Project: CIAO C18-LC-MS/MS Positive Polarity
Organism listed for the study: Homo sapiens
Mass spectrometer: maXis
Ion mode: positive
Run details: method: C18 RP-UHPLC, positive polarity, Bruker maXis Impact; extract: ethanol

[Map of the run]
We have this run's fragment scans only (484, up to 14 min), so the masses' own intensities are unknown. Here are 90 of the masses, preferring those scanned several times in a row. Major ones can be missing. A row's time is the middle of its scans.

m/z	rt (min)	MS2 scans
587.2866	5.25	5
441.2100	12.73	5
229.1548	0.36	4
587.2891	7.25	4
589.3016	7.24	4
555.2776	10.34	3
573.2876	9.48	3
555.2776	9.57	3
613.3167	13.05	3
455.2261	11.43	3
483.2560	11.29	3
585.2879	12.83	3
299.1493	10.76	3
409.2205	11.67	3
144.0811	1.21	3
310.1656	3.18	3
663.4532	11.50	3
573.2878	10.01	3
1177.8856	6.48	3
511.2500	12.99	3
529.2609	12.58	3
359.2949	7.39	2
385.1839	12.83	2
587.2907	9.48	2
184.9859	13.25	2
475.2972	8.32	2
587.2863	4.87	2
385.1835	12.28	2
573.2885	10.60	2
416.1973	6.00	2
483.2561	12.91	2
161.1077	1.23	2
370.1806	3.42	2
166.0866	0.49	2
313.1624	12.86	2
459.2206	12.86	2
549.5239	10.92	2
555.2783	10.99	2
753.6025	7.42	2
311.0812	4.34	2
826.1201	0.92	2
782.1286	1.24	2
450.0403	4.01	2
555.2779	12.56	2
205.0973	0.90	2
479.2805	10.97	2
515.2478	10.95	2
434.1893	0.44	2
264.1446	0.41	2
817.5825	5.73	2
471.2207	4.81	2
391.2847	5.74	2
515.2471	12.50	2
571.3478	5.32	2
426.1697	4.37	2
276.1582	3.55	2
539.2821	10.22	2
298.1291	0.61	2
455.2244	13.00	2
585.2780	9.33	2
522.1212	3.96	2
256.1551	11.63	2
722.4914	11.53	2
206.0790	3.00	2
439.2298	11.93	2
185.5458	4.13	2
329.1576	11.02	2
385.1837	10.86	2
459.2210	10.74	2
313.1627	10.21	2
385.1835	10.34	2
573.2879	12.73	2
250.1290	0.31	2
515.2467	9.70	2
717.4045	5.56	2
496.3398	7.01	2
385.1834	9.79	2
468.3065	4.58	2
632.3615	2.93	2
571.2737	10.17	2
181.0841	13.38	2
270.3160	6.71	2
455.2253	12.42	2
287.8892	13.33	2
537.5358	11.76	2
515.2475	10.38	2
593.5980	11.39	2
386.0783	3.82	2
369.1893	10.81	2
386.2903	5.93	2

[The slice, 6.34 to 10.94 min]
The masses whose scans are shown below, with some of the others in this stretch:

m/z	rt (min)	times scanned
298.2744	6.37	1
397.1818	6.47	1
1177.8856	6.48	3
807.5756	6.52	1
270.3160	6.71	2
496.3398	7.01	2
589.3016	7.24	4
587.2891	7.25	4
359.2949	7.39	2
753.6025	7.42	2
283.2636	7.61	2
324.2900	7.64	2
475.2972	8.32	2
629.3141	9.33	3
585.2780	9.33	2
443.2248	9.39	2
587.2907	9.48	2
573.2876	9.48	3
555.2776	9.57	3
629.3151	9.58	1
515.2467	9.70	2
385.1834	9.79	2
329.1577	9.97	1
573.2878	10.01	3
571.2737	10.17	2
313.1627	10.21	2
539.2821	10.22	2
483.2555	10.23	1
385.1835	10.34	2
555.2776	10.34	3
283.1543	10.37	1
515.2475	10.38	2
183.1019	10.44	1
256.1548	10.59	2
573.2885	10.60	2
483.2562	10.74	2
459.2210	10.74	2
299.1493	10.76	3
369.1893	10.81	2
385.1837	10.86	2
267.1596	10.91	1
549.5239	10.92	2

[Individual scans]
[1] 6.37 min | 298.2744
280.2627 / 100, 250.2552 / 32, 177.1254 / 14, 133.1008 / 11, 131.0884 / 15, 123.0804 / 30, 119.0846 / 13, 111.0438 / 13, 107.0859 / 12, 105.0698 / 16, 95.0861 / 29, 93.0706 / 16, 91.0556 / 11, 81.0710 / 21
Composition C18H36NO2+; not identified further.

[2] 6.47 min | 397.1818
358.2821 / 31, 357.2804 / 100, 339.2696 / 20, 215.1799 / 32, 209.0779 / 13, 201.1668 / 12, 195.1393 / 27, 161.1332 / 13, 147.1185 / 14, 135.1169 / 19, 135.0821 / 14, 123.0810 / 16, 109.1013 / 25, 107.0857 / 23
Low-mass fragments fit 161.1332 C12H17+, 135.1169 C10H15+, 109.1013 C8H13+, 107.0857 C8H11+.

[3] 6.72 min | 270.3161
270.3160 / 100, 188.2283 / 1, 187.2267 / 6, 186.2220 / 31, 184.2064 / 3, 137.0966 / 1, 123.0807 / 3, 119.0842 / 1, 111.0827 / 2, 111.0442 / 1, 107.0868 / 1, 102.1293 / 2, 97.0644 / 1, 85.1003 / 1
Composition C18H40N+; not identified further. This scan alone may not settle the call. Estimated probability 0.97.
Peaks: m/z 184.2064 C12H26N+ (loss of C6H14); m/z 186.2220 C12H28N+ (loss of C6H12); m/z 270.3160 C18H40N+ precursor

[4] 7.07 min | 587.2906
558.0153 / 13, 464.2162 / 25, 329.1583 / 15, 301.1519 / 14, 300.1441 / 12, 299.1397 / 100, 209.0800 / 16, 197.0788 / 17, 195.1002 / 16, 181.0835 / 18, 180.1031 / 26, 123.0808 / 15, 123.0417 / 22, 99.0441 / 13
Low-mass fragments fit 99.0441 C5H7O2+.

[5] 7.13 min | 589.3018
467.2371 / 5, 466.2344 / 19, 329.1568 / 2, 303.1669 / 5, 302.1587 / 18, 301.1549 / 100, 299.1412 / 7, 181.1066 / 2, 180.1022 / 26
Ion C33H41N4O6+, likely [M+H]+ of C33H40N4O6; structure open. Estimated probability 0.96. Class: Tetrapyrroles and derivatives.
Peaks: m/z 180.1022 C10H14NO2+; m/z 301.1549 C17H21N2O3+; m/z 303.1669 C12H23N4O5+; m/z 466.2344 C26H32N3O5+

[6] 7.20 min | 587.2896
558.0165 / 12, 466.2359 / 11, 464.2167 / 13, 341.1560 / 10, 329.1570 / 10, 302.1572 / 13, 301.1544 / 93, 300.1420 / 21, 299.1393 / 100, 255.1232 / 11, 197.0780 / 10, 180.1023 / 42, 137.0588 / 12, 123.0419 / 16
Ion C33H39N4O6+, likely [M+H]+ of C33H38N4O6; structure open. Estimated probability 0.83. Class: Tetrapyrroles and derivatives. This scan alone may not settle the call.
Peaks: m/z 180.1023 C10H14NO2+; m/z 299.1393 C17H19N2O3+; m/z 301.1544 C17H21N2O3+; m/z 466.2359 C26H32N3O5+

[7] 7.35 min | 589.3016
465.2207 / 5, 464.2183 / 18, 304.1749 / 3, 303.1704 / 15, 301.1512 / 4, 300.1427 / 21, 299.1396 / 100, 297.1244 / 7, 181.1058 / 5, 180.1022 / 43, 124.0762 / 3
[M+H]+ of C33H40N4O6; a weak lead is C=CC1=C(C)C(Cc2[nH]c(Cc3[nH]c(C=C4NC(=O)C(C)=C4CC)c(C)c3CCC(=O)O)c(CCC(=O)O)c2C)NC1=O or something close to it. Estimated probability 0.51. Class: Tetrapyrroles and derivatives.
Peaks: m/z 180.1022 C10H14NO2+; m/z 297.1244 C17H17N2O3+; m/z 299.1396 C17H19N2O3+; m/z 301.1512 C12H21N4O5+; m/z 303.1704 C17H23N2O3+; m/z 464.2183 C26H30N3O5+

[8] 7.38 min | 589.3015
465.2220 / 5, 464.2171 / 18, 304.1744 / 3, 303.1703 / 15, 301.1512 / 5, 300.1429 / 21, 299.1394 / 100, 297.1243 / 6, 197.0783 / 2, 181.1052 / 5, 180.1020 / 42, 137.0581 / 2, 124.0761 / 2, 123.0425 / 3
[M+H]+ of C33H40N4O6; a weak lead is C=CC1=C(C)C(Cc2[nH]c(Cc3[nH]c(C=C4NC(=O)C(C)=C4CC)c(C)c3CCC(=O)O)c(CCC(=O)O)c2C)NC1=O or something close to it. Estimated probability 0.51. Class: Tetrapyrroles and derivatives.
Peaks: m/z 180.1020 C10H14NO2+; m/z 297.1243 C17H17N2O3+; m/z 299.1394 C17H19N2O3+; m/z 301.1512 C12H21N4O5+; m/z 303.1703 C17H23N2O3+

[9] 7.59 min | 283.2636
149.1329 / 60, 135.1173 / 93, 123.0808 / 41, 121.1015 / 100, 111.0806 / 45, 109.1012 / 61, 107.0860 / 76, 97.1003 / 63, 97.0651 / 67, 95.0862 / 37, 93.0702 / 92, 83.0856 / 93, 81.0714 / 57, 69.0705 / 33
Ion C18H35O2+, likely [M+H]+ of C18H34O2; structure open. Estimated probability 0.84.
Peaks: m/z 69.0705 C5H9+; m/z 83.0856 C6H11+; m/z 93.0702 C7H9+; m/z 95.0862 C7H11+; m/z 97.0651 C6H9O+; m/z 107.0860 C8H11+; m/z 109.1012 C8H13+; m/z 111.0806 C7H11O+; m/z 121.1015 C9H13+; m/z 135.1173 C10H15+; m/z 149.1329 C11H17+

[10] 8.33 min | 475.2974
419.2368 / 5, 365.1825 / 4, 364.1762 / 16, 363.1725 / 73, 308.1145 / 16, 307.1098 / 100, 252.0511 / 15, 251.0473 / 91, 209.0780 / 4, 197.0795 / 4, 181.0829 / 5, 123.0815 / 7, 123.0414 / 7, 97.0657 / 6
Ion C28H44O4P+, likely [M+H]+ of C28H43O4P; structure open. Estimated probability 0.88.
Ranked candidates for C28H43O4P [M+H]+: 0.44 bis(2,4-ditert-butylphenyl) hydrogen phosphate, CC(C)(C)c1ccc(OP(=O)(O)Oc2ccc(C(C)(C)C)cc2C(C)(C)C)c(C(C)(C)C)c1; 0.07 bis(2,6-ditert-butylphenyl) hydrogen phosphate, CC(C)(C)c1cccc(C(C)(C)C)c1OP(=O)(O)Oc1c(C(C)(C)C)cccc1C(C)(C)C; 0.04 bis(4-tert-butylphenyl) 2-ethylhexyl phosphate, CCCCC(CC)COP(=O)(Oc1ccc(C(C)(C)C)cc1)Oc1ccc(C(C)(C)C)cc1; 0.03 CC(C)(C)CC(C)(C)c1ccc(OP(=O)(O)Oc2ccc(C(C)(C)CC(C)(C)C)cc2)cc1; 0.42 not listed
Peaks: m/z 97.0657 C6H9O+; m/z 251.0473 C12H12O4P+; m/z 307.1098 C16H20O4P+; m/z 363.1725 C20H28O4P+; m/z 419.2368 C24H36O4P+ (loss of C4H8)

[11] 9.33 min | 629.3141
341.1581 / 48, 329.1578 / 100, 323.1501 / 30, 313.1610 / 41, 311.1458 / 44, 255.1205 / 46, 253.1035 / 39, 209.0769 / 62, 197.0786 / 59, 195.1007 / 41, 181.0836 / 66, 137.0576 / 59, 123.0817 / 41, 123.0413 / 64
Unknown.

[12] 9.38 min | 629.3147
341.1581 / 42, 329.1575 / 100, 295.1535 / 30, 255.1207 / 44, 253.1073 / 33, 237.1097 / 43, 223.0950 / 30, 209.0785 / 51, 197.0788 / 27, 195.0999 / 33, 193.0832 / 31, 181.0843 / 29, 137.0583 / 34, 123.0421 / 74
No annotation.

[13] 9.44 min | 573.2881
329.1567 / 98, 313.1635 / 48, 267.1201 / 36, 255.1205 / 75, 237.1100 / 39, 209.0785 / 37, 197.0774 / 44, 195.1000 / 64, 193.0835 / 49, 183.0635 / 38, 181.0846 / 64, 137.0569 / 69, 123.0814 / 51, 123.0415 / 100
Unknown.

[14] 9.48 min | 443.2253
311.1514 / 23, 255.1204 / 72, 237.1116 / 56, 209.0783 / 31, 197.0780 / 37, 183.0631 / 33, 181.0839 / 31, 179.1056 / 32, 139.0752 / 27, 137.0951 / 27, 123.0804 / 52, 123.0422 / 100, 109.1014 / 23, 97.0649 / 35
Ion C20H36NaO9+, likely [M+Na]+ of C20H36O9; structure open. Estimated probability 0.71.
Peaks: m/z 97.0649 C6H9O+; m/z 109.1014 C8H13+; m/z 139.0752 C8H11O2+; m/z 179.1056 C9H16NaO2+; m/z 183.0631 C7H12NaO4+

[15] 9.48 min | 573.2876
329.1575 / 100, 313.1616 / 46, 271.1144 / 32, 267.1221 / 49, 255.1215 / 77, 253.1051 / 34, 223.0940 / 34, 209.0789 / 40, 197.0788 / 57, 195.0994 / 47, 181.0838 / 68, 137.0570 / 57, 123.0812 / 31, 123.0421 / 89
No annotation.

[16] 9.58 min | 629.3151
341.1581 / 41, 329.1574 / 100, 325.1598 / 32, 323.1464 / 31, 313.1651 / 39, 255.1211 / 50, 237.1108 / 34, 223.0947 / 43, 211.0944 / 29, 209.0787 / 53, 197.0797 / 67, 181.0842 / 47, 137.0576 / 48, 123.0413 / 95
No annotation.

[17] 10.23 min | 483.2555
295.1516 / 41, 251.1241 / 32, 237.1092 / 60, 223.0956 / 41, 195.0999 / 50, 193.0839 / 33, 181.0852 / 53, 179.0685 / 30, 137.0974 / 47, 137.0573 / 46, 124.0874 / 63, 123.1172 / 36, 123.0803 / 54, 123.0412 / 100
Best formula C22H35FN6O3S as [M+H]+; not identified further.
Peaks: m/z 123.1172 C9H15+; m/z 251.1241 C18H16F+

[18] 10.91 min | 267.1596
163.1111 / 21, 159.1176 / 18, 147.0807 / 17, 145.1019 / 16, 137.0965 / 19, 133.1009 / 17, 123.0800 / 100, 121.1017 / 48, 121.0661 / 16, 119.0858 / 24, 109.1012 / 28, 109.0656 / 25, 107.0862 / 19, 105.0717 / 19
Composition C15H23O4+; not identified further. Estimated probability 0.99.
Peaks: m/z 107.0862 C8H11+; m/z 109.0656 C7H9O+; m/z 109.1012 C8H13+; m/z 119.0858 C9H11+; m/z 121.0661 C8H9O+; m/z 121.1017 C9H13+; m/z 133.1009 C10H13+; m/z 137.0965 C9H13O+; m/z 145.1019 C11H13+; m/z 147.0807 C10H11O+; m/z 159.1176 C12H15+

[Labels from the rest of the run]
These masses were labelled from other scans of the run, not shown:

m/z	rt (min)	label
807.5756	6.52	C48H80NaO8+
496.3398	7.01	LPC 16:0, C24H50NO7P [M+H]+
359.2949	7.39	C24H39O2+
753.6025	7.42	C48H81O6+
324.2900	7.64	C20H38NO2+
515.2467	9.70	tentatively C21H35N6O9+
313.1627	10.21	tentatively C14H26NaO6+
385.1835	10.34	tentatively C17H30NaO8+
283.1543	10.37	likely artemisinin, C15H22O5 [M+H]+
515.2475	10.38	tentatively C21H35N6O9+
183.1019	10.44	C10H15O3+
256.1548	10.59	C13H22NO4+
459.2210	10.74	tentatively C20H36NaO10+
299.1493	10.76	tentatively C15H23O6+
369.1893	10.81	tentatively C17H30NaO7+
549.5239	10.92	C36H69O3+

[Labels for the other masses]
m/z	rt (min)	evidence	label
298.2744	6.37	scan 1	probably C18H36NO2+
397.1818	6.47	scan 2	unassigned
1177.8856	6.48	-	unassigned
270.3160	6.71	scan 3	probably C18H40N+
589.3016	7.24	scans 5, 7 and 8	tentatively C=CC1=C(C)C(Cc2[nH]c(Cc3[nH]c(C=C4NC(=O)C(C)=C4CC)c(C)c3CCC(=O)O)c(CCC(=O)O)c2C)NC1=O or an isomer, C33H40N4O6 [M+H]+
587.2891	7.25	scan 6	probably C33H38N4O6 [M+H]+
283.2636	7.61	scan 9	probably C18H34O2 [M+H]+
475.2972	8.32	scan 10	probably C28H43O4P [M+H]+
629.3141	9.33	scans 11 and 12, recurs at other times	unassigned (perhaps background, or a peak's tail)
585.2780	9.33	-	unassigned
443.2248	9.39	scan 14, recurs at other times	probably C20H36O9 [M+Na]+ (perhaps background, or a peak's tail)
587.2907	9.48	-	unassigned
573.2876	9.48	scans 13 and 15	unassigned
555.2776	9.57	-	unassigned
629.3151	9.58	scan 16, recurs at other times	unassigned (perhaps background, or a peak's tail)
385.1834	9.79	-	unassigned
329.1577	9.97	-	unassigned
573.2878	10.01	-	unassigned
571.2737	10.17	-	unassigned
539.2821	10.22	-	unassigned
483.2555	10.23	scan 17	probably C22H35FN6O3S [M+H]+
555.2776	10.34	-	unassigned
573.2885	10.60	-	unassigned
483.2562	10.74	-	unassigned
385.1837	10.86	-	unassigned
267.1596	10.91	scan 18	C15H23O4+